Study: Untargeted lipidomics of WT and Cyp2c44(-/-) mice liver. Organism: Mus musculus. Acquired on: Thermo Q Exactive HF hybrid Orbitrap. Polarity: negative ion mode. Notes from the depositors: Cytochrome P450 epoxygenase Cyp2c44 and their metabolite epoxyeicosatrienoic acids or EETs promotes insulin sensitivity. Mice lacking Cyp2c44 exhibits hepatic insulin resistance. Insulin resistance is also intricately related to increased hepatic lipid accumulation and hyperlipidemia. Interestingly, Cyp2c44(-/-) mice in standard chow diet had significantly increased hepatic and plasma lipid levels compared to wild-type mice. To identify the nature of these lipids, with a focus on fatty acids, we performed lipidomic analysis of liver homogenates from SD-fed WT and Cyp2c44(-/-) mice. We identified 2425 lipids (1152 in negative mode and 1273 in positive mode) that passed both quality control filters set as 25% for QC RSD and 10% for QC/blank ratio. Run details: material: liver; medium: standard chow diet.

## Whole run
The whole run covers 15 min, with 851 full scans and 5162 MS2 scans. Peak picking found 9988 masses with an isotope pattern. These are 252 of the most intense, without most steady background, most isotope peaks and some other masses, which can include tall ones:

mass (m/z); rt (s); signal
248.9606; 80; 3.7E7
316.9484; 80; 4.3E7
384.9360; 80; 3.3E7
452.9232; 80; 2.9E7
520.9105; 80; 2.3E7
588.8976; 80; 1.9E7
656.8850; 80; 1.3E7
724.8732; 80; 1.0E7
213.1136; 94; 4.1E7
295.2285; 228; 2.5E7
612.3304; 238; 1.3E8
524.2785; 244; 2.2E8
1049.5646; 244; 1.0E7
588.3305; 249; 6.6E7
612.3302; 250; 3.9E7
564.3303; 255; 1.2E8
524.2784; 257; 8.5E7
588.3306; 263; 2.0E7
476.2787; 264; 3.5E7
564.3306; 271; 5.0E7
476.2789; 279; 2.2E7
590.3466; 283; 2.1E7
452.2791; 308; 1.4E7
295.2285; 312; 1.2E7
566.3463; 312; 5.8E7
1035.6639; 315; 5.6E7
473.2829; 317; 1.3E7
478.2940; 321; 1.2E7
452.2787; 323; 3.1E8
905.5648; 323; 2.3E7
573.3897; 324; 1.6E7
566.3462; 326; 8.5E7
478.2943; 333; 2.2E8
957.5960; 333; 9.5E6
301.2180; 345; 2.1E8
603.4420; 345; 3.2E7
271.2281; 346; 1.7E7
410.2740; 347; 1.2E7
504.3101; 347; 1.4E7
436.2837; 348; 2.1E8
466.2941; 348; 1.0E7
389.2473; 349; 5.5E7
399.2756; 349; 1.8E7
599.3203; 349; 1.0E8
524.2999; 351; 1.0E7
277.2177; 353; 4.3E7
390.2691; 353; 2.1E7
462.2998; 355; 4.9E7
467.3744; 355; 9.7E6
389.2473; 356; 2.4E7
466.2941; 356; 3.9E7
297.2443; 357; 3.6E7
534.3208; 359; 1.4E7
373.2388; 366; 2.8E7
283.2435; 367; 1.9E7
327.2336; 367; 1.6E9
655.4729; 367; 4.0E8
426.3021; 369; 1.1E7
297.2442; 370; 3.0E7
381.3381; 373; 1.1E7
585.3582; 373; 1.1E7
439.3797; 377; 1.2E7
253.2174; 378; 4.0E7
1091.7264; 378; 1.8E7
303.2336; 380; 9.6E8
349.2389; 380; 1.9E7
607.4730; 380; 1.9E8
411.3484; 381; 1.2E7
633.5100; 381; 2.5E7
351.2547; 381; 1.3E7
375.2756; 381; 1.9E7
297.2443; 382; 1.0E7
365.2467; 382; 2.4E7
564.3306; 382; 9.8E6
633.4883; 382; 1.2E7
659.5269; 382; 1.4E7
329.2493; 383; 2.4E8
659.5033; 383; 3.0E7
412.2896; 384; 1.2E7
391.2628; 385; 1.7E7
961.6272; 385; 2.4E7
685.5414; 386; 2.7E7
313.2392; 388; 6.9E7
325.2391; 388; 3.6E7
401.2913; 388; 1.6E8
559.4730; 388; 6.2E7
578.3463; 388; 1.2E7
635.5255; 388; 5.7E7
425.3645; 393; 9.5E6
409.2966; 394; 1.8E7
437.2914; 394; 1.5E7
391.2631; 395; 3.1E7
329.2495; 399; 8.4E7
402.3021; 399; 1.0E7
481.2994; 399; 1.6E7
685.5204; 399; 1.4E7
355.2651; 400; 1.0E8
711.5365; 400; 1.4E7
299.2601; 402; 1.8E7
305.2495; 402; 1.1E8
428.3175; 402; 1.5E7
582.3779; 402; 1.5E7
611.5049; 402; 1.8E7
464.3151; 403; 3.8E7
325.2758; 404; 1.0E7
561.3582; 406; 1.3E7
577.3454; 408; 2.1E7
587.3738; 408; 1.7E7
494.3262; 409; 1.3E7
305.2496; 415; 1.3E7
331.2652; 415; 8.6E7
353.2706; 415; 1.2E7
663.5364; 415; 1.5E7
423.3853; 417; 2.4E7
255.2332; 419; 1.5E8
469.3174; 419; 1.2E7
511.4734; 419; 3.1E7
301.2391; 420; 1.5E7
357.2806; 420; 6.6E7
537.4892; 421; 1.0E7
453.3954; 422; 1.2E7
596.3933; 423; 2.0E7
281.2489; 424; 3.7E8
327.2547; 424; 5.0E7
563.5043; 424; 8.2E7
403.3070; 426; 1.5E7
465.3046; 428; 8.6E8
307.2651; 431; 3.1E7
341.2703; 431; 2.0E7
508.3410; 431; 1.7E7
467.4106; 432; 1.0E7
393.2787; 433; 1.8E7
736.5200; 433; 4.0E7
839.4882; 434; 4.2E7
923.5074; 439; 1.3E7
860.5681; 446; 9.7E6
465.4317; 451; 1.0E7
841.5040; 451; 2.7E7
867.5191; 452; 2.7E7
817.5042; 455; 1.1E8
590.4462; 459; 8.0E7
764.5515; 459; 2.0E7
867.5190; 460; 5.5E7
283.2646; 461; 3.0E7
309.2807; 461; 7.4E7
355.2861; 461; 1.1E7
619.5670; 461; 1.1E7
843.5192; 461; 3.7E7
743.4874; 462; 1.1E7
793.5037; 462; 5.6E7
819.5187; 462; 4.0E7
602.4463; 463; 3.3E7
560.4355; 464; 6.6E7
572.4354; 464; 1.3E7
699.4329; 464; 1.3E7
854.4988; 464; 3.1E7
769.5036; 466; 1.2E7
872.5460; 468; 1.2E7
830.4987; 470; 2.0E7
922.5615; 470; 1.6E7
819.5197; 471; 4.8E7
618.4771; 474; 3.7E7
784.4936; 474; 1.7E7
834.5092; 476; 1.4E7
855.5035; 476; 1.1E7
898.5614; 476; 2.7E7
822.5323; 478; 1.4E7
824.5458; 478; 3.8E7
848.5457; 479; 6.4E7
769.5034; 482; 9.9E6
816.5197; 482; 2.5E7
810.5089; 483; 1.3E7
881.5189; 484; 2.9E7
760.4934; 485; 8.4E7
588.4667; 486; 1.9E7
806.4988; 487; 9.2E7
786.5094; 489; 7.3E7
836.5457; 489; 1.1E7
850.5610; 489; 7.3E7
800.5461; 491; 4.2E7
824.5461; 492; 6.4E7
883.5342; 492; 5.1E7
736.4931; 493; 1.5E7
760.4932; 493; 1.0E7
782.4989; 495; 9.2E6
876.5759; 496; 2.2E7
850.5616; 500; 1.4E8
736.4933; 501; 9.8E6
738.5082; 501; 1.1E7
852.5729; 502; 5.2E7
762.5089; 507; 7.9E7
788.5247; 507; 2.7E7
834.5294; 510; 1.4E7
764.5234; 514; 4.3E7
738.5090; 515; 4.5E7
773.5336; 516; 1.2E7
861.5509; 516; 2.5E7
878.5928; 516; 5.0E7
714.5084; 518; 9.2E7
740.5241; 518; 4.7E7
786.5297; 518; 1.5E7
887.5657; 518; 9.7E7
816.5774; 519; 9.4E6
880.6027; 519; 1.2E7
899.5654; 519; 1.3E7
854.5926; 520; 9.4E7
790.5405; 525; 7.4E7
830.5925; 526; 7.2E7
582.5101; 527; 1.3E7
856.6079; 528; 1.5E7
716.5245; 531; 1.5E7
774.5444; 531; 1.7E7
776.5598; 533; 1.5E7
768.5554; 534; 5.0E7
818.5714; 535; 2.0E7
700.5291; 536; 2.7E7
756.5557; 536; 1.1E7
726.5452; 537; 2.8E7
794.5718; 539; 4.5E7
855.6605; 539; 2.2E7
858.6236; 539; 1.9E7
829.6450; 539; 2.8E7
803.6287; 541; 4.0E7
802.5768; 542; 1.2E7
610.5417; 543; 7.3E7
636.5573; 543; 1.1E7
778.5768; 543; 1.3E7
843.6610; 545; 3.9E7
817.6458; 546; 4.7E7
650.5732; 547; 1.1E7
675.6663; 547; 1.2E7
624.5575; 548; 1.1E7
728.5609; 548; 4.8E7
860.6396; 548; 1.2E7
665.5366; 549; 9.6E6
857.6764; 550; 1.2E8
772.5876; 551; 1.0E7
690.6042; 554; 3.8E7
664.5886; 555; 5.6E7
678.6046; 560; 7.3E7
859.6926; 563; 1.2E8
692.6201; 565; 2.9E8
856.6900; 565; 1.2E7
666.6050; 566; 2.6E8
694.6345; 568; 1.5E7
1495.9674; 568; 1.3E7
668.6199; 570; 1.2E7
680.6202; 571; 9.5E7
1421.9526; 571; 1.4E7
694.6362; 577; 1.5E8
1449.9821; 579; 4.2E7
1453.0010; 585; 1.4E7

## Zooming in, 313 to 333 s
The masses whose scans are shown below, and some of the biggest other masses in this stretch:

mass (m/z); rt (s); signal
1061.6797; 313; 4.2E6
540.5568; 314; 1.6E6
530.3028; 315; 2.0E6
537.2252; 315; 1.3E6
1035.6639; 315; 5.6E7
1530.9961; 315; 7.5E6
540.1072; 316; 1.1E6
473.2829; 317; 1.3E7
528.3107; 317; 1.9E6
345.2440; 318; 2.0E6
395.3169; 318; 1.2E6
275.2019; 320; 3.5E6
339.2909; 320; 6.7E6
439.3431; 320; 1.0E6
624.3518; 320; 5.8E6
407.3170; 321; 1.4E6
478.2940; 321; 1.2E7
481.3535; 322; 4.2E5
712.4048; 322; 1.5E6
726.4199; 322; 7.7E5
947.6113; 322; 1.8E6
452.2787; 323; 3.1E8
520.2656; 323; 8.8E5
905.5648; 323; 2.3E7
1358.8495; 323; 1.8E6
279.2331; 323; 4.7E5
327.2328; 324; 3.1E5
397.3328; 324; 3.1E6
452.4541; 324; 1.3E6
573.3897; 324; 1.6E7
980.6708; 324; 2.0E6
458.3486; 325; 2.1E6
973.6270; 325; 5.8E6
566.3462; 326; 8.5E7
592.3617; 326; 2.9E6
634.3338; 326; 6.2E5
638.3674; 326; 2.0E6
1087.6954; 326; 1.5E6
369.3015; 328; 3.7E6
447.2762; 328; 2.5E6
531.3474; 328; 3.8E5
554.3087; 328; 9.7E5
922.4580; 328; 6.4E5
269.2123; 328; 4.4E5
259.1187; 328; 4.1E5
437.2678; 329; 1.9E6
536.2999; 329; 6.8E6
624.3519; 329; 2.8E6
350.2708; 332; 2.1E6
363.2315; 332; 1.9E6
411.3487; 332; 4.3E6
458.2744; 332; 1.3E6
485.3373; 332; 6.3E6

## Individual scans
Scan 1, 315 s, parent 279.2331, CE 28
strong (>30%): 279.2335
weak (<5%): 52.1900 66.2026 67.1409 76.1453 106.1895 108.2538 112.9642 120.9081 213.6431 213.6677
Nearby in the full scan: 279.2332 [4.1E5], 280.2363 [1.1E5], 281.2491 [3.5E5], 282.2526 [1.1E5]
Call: Ion formula probably C18H31O2-. A better scan would help confirm this.

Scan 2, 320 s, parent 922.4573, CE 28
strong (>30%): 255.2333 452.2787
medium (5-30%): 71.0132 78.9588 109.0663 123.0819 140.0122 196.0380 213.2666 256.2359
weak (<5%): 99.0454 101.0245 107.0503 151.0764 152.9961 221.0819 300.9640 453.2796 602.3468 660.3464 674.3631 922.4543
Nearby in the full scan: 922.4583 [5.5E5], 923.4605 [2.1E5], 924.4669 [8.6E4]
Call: Low-mass fragments fit 123.0819 C8H11O-, 109.0663 C7H9O-.

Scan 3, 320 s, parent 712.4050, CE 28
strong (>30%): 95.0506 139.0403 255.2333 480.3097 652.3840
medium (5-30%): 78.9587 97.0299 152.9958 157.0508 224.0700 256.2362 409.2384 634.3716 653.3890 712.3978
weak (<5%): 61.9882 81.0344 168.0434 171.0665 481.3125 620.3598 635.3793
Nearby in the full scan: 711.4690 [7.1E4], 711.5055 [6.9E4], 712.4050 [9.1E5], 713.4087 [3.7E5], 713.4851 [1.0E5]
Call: Ion C33H63NO13P-, likely [M+HCOO]- of C32H62NO11P; structure open.
Peak assignments:
- 78.9587 O3P-
- 95.0506 C6H7O-
- 97.0299 C5H5O2-
- 139.0403 C7H7O3-
- 152.9958 C3H6O5P-
- 157.0508 C7H9O4-
- 168.0434 C4H11NO4P-
- 171.0665 C8H11O4-
- 224.0700 C7H15NO5P-
- 255.2333 C16H31O2-
- 409.2384 C19H38O7P-
- 480.3097 C23H47NO7P-
- 634.3716 C31H57NO10P- (loss of C2H6O3)
- 652.3840 C31H59NO11P- (loss of C2H4O2)
- 712.3978 C33H63NO13P- precursor

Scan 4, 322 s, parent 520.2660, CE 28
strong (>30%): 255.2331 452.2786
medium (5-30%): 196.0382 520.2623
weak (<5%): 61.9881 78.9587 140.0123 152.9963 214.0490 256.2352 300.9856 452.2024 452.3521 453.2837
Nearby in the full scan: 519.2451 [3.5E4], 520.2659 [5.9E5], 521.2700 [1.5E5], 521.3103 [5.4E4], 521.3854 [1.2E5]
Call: Ion formula probably C22H44NNaO9P-. Another ion of the same compound would help confirm this.
Peak assignments:
- 255.2331 C16H31O2-
- 452.2786 C21H43NO7P- (loss of CHNaO2)
- 520.2623 C22H44NNaO9P- precursor

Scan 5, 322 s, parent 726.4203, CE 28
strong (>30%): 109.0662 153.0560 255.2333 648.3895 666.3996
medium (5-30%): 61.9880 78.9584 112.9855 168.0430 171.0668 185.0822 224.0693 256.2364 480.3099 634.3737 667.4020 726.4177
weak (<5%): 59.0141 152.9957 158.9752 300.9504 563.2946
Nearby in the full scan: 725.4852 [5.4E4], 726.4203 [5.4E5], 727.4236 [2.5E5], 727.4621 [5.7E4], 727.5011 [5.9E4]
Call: Neutral losses: C2H4O2 to 666.3996. Low-mass fragments fit 153.0560 C8H9O3-, 109.0662 C7H9O-.

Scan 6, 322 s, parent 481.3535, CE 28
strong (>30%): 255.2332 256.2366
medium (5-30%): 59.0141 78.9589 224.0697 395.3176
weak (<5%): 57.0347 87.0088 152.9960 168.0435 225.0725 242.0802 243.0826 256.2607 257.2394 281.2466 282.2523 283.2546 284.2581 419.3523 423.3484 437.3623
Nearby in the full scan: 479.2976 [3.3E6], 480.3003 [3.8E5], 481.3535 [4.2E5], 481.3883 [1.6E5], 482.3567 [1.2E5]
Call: Ion formula probably C28H49O6-.

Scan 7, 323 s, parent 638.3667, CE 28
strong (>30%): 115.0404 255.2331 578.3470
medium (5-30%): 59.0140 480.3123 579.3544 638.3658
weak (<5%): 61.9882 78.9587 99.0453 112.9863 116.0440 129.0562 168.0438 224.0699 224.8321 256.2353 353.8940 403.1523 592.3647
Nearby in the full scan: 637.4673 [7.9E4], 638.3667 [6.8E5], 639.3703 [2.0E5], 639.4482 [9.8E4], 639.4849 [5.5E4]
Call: Tentatively the lipid PC 21:1;O (C29H56NO9P, [M+HCOO]-).
Peak assignments:
- 59.0140 C2H3O2-
- 115.0404 C5H7O3-
- 224.0699 C7H15NO5P-
- 255.2331 C16H31O2-
- 480.3123 C23H47NO7P-
- 578.3470 C28H53NO9P- (loss of C2H4O2)
- 638.3658 C30H57NO11P- precursor

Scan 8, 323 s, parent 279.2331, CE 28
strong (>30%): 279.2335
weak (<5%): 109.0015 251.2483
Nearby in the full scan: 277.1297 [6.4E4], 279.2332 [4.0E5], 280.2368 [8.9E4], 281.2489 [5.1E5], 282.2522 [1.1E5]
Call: Ion formula probably C18H31O2-. A better scan would help confirm this.

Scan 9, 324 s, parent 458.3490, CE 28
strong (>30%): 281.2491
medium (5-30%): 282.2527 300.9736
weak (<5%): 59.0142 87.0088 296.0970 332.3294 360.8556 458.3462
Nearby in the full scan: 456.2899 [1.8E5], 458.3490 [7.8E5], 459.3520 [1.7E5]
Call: Tentative formulas, best first: C25H48NO6-, score 0.79. Top candidate: [M-H]- of C25H49NO6.

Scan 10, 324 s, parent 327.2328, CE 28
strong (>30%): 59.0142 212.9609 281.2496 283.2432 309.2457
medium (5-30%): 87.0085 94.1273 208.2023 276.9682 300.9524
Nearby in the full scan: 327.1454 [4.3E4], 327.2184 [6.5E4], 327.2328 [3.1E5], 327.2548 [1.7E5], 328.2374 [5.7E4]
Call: Neutral losses: CO2 to 283.2432. Low-mass fragments fit 87.0085 C3H3O3-, 59.0142 C2H3O2-.

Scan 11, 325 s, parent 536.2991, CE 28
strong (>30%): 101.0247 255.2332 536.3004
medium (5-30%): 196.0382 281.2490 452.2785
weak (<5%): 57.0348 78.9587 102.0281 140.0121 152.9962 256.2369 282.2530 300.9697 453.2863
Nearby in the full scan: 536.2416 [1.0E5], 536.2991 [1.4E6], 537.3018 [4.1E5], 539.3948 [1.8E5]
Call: Likely the lipid PE 20:1;O (C25H48NO9P, [M-H]-).
Peak assignments:
- 101.0247 C4H5O3-
- 196.0382 C5H11NO5P-
- 255.2332 C16H31O2-
- 281.2490 C18H33O2-
- 452.2785 C21H43NO7P- (loss of C4H4O2)
- 536.3004 C25H47NO9P- precursor

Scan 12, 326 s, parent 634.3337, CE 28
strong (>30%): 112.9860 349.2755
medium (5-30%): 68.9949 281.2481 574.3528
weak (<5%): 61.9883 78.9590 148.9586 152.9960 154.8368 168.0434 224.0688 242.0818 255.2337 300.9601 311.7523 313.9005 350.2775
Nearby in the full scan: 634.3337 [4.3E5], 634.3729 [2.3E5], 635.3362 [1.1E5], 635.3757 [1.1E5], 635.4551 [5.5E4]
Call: Ion formula probably C28H54NNaO11P-. Another ion of the same compound would help confirm this.
Peak assignments:
- 112.9860 C2H2NaO4-
- 281.2481 C18H33O2-
- 349.2755 C22H37O3-

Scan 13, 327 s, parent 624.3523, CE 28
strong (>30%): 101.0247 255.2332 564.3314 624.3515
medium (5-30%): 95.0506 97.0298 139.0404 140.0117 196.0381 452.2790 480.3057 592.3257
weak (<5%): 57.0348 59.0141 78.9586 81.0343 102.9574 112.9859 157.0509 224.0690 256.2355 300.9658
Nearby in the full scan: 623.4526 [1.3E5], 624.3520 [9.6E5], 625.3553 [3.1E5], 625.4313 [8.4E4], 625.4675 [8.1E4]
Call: Tentatively the lipid PC 20:1;O (C28H54NO9P, [M+HCOO]-). A better scan would help confirm this.
Peak assignments:
- 78.9586 O3P-
- 95.0506 C6H7O-
- 97.0298 C5H5O2-
- 101.0247 C4H5O3-
- 139.0404 C7H7O3-
- 140.0117 C2H7NO4P-
- 157.0509 C7H9O4-
- 196.0381 C5H11NO5P-
- 255.2332 C16H31O2-
- 452.2790 C21H43NO7P-
- 564.3314 C27H51NO9P- (loss of C2H4O2)
- 592.3257 C28H51NO10P- (loss of CH4O)
- 624.3515 C29H55NO11P- precursor

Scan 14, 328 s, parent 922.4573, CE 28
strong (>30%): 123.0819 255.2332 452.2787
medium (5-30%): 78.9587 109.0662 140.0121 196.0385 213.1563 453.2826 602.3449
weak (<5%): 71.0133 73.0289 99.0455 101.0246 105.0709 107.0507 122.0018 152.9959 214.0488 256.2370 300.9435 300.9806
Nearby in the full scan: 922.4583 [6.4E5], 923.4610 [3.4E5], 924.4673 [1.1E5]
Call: Low-mass fragments fit 123.0819 C8H11O-, 109.0662 C7H9O-.

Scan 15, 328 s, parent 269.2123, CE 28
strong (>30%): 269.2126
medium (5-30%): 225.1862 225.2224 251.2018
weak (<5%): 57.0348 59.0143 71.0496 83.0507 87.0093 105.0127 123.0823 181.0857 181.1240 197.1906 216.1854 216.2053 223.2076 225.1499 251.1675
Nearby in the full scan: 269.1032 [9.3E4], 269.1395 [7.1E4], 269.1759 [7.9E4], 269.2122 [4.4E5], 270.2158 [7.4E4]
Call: Composition C16H29O3-; not identified further.
Peak assignments:
- 57.0348 C3H5O-
- 59.0143 C2H3O2-
- 71.0496 C4H7O-
- 83.0507 C5H7O-
- 87.0093 C3H3O3-
- 123.0823 C8H11O-
- 181.1240 C11H17O2- (loss of C5H12O)
- 197.1906 C13H25O- (loss of C3H4O2)
- 223.2076 C15H27O- (loss of CH2O2)
- 225.1499 C13H21O3- (loss of C3H8)
- 225.1862 C14H25O2- (loss of C2H4O)
- 225.2224 C15H29O- (loss of CO2)
- 251.2018 C16H27O2- (loss of H2O)
- 269.2126 C16H29O3- precursor

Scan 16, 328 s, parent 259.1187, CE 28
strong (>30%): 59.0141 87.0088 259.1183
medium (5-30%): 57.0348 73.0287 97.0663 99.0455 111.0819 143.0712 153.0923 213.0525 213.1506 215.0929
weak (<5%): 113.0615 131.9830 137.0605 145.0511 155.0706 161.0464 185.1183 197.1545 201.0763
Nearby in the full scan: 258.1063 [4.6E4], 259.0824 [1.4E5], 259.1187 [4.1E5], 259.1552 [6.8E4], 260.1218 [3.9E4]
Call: Composition C12H19O6-; not identified further.
Peak assignments:
- 57.0348 C3H5O-
- 59.0141 C2H3O2-
- 73.0287 C3H5O2-
- 87.0088 C3H3O3-
- 97.0663 C6H9O-
- 99.0455 C5H7O2-
- 111.0819 C7H11O-
- 113.0615 C6H9O2-
- 137.0605 C8H9O2-
- 143.0712 C7H11O3-
- 145.0511 C6H9O4-
- 153.0923 C9H13O2-
- 155.0706 C8H11O3-
- 161.0464 C6H9O5- (loss of C6H10O)
- 185.1183 C10H17O3- (loss of C2H2O3)
- 201.0763 C9H13O5- (loss of C3H6O)
- 215.0929 C10H15O5- (loss of C2H4O)
- 259.1183 C12H19O6- precursor

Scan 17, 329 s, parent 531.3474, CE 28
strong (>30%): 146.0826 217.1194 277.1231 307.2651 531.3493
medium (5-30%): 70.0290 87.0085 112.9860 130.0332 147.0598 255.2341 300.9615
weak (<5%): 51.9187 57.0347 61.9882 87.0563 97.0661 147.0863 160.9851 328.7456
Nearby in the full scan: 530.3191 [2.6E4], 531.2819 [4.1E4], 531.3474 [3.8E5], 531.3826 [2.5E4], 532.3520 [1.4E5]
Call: Tentative formulas, best first: C27H51N2O6S-, score 0.70. Top candidate: [M-H]- of C27H52N2O6S. Assuming C27H51N2O6S-: peaks explained: 307.2651 C20H35O2-, 255.2341 C16H31O2-, 217.1194 C9H17N2O4-, 147.0598 C5H11N2OS-, 146.0826 C6H12NO3-, 130.0332 C5H8NOS-, 97.0661 C6H9O-, 87.0563 C3H7N2O-, 87.0085 C3H3O3-, 70.0290 C3H4NO-, 57.0347 C3H5O-.

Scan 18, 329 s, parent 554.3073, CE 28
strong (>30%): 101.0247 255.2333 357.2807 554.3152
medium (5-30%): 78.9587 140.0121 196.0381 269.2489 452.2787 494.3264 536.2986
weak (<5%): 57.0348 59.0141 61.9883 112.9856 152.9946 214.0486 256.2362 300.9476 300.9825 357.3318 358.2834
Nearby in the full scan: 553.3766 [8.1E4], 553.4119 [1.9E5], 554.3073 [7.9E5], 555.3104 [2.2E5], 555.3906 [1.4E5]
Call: Low-mass fragments fit 101.0247 C4H5O3-. Tentative formulas, best first: C27H44N3O9-, score 0.10.

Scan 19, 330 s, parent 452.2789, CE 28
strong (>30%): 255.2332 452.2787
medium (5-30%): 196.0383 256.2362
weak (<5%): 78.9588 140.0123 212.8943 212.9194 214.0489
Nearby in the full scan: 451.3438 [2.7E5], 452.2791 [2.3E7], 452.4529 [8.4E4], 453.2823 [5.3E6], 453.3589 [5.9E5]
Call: Fragments are those of a lysophosphatidylethanolamine. Mass fits LPE 16:0, C21H44NO7P, as [M-H]-. Branching and the place of the chain on the backbone are not determined.
Peak assignments:
- 196.0383 C5H11NO5P-
- 255.2332 C16H31O2-
- 452.2787 C21H43NO7P- precursor

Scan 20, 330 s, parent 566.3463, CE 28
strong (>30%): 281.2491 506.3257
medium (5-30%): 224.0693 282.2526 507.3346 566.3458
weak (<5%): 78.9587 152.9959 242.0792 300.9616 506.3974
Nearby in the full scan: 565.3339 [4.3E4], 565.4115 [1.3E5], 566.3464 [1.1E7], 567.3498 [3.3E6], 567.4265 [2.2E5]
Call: Fragments are those of a lysophosphatidylcholine. Mass fits LPC 18:1, C26H52NO7P, as [M+HCOO]-. The chain is known only by its carbons and double bonds.
Peak assignments:
- 224.0693 C7H15NO5P-
- 281.2491 C18H33O2-
- 506.3257 C25H49NO7P- (loss of C2H4O2)
- 566.3458 C27H53NO9P- precursor

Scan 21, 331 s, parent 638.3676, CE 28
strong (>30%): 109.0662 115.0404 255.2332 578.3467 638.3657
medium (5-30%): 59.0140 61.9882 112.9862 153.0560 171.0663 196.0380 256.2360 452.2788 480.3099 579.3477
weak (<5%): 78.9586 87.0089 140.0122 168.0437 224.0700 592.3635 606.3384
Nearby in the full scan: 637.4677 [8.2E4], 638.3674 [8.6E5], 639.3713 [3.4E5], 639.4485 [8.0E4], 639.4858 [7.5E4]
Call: Tentatively the lipid PC 21:1;O (C29H56NO9P, [M+HCOO]-).
Peak assignments:
- 59.0140 C2H3O2-
- 78.9586 O3P-
- 109.0662 C7H9O-
- 115.0404 C5H7O3-
- 140.0122 C2H7NO4P-
- 153.0560 C8H9O3-
- 171.0663 C8H11O4-
- 196.0380 C5H11NO5P-
- 224.0700 C7H15NO5P-
- 255.2332 C16H31O2-
- 452.2788 C21H43NO7P-
- 480.3099 C23H47NO7P-
- 578.3467 C28H53NO9P- (loss of C2H4O2)
- 638.3657 C30H57NO11P- precursor

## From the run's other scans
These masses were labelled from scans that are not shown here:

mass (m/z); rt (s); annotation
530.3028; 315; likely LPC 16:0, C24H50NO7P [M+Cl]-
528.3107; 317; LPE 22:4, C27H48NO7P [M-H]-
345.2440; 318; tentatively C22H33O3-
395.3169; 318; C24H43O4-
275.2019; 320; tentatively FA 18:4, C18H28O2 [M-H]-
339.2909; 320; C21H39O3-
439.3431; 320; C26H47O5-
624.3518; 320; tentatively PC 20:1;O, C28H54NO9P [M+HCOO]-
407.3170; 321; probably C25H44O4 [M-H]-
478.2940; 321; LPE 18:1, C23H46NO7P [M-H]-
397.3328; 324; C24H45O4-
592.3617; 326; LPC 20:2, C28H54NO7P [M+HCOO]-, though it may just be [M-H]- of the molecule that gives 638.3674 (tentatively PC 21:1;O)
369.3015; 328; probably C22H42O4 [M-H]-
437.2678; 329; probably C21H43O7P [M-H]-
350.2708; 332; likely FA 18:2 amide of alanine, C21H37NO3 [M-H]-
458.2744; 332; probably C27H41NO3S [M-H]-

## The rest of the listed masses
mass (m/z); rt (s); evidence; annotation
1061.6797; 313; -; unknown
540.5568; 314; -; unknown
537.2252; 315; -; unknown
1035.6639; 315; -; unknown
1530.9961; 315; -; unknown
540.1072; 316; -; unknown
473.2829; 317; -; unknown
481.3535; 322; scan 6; tentatively C28H49O6-
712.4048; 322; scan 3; probably C32H62NO11P [M+HCOO]-
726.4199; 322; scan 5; unknown
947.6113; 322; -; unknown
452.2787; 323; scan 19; LPE 16:0, C21H44NO7P [M-H]-
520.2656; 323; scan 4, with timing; probably [M-H+HCOONa]- of the molecule that gives 452.2787 (LPE 16:0)
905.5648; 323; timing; probably [2M-H]- of the molecule that gives 452.2787 (LPE 16:0)
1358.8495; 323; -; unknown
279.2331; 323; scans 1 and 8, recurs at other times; tentatively C18H31O2- (perhaps background, or a peak's tail)
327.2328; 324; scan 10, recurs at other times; unknown (perhaps background, or a peak's tail)
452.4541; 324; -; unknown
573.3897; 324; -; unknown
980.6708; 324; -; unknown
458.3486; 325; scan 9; unknown
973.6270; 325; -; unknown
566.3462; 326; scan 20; LPC 18:1, C26H52NO7P [M+HCOO]-
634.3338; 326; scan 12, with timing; probably [M+HCOO+HCOONa]- of the molecule that gives 566.3462 (LPC 18:1)
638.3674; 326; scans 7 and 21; tentatively PC 21:1;O, C29H56NO9P [M+HCOO]-
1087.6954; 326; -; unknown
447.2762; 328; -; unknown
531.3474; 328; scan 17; unknown
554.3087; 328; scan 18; unknown
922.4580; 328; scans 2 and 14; unknown
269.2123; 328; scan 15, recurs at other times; C16H29O3- (perhaps background, or a peak's tail)
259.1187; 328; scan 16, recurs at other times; C12H19O6- (perhaps background, or a peak's tail)
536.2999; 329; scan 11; likely PE 20:1;O, C25H48NO9P [M-H]-
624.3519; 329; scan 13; tentatively PC 20:1;O, C28H54NO9P [M+HCOO]-
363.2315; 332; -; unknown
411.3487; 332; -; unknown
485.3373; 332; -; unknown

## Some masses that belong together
- At 323 s, 3 masses probably come from one molecule, LPE 16:0 (C21H44NO7P): 452.2787 [M-H]-, 520.2656 [M-H+HCOONa]- and 905.5648 [2M-H]-.
- At 326 s, 2 masses probably come from one molecule, LPC 18:1 (C26H52NO7P): 566.3462 [M+HCOO]- and 634.3338 [M+HCOO+HCOONa]-.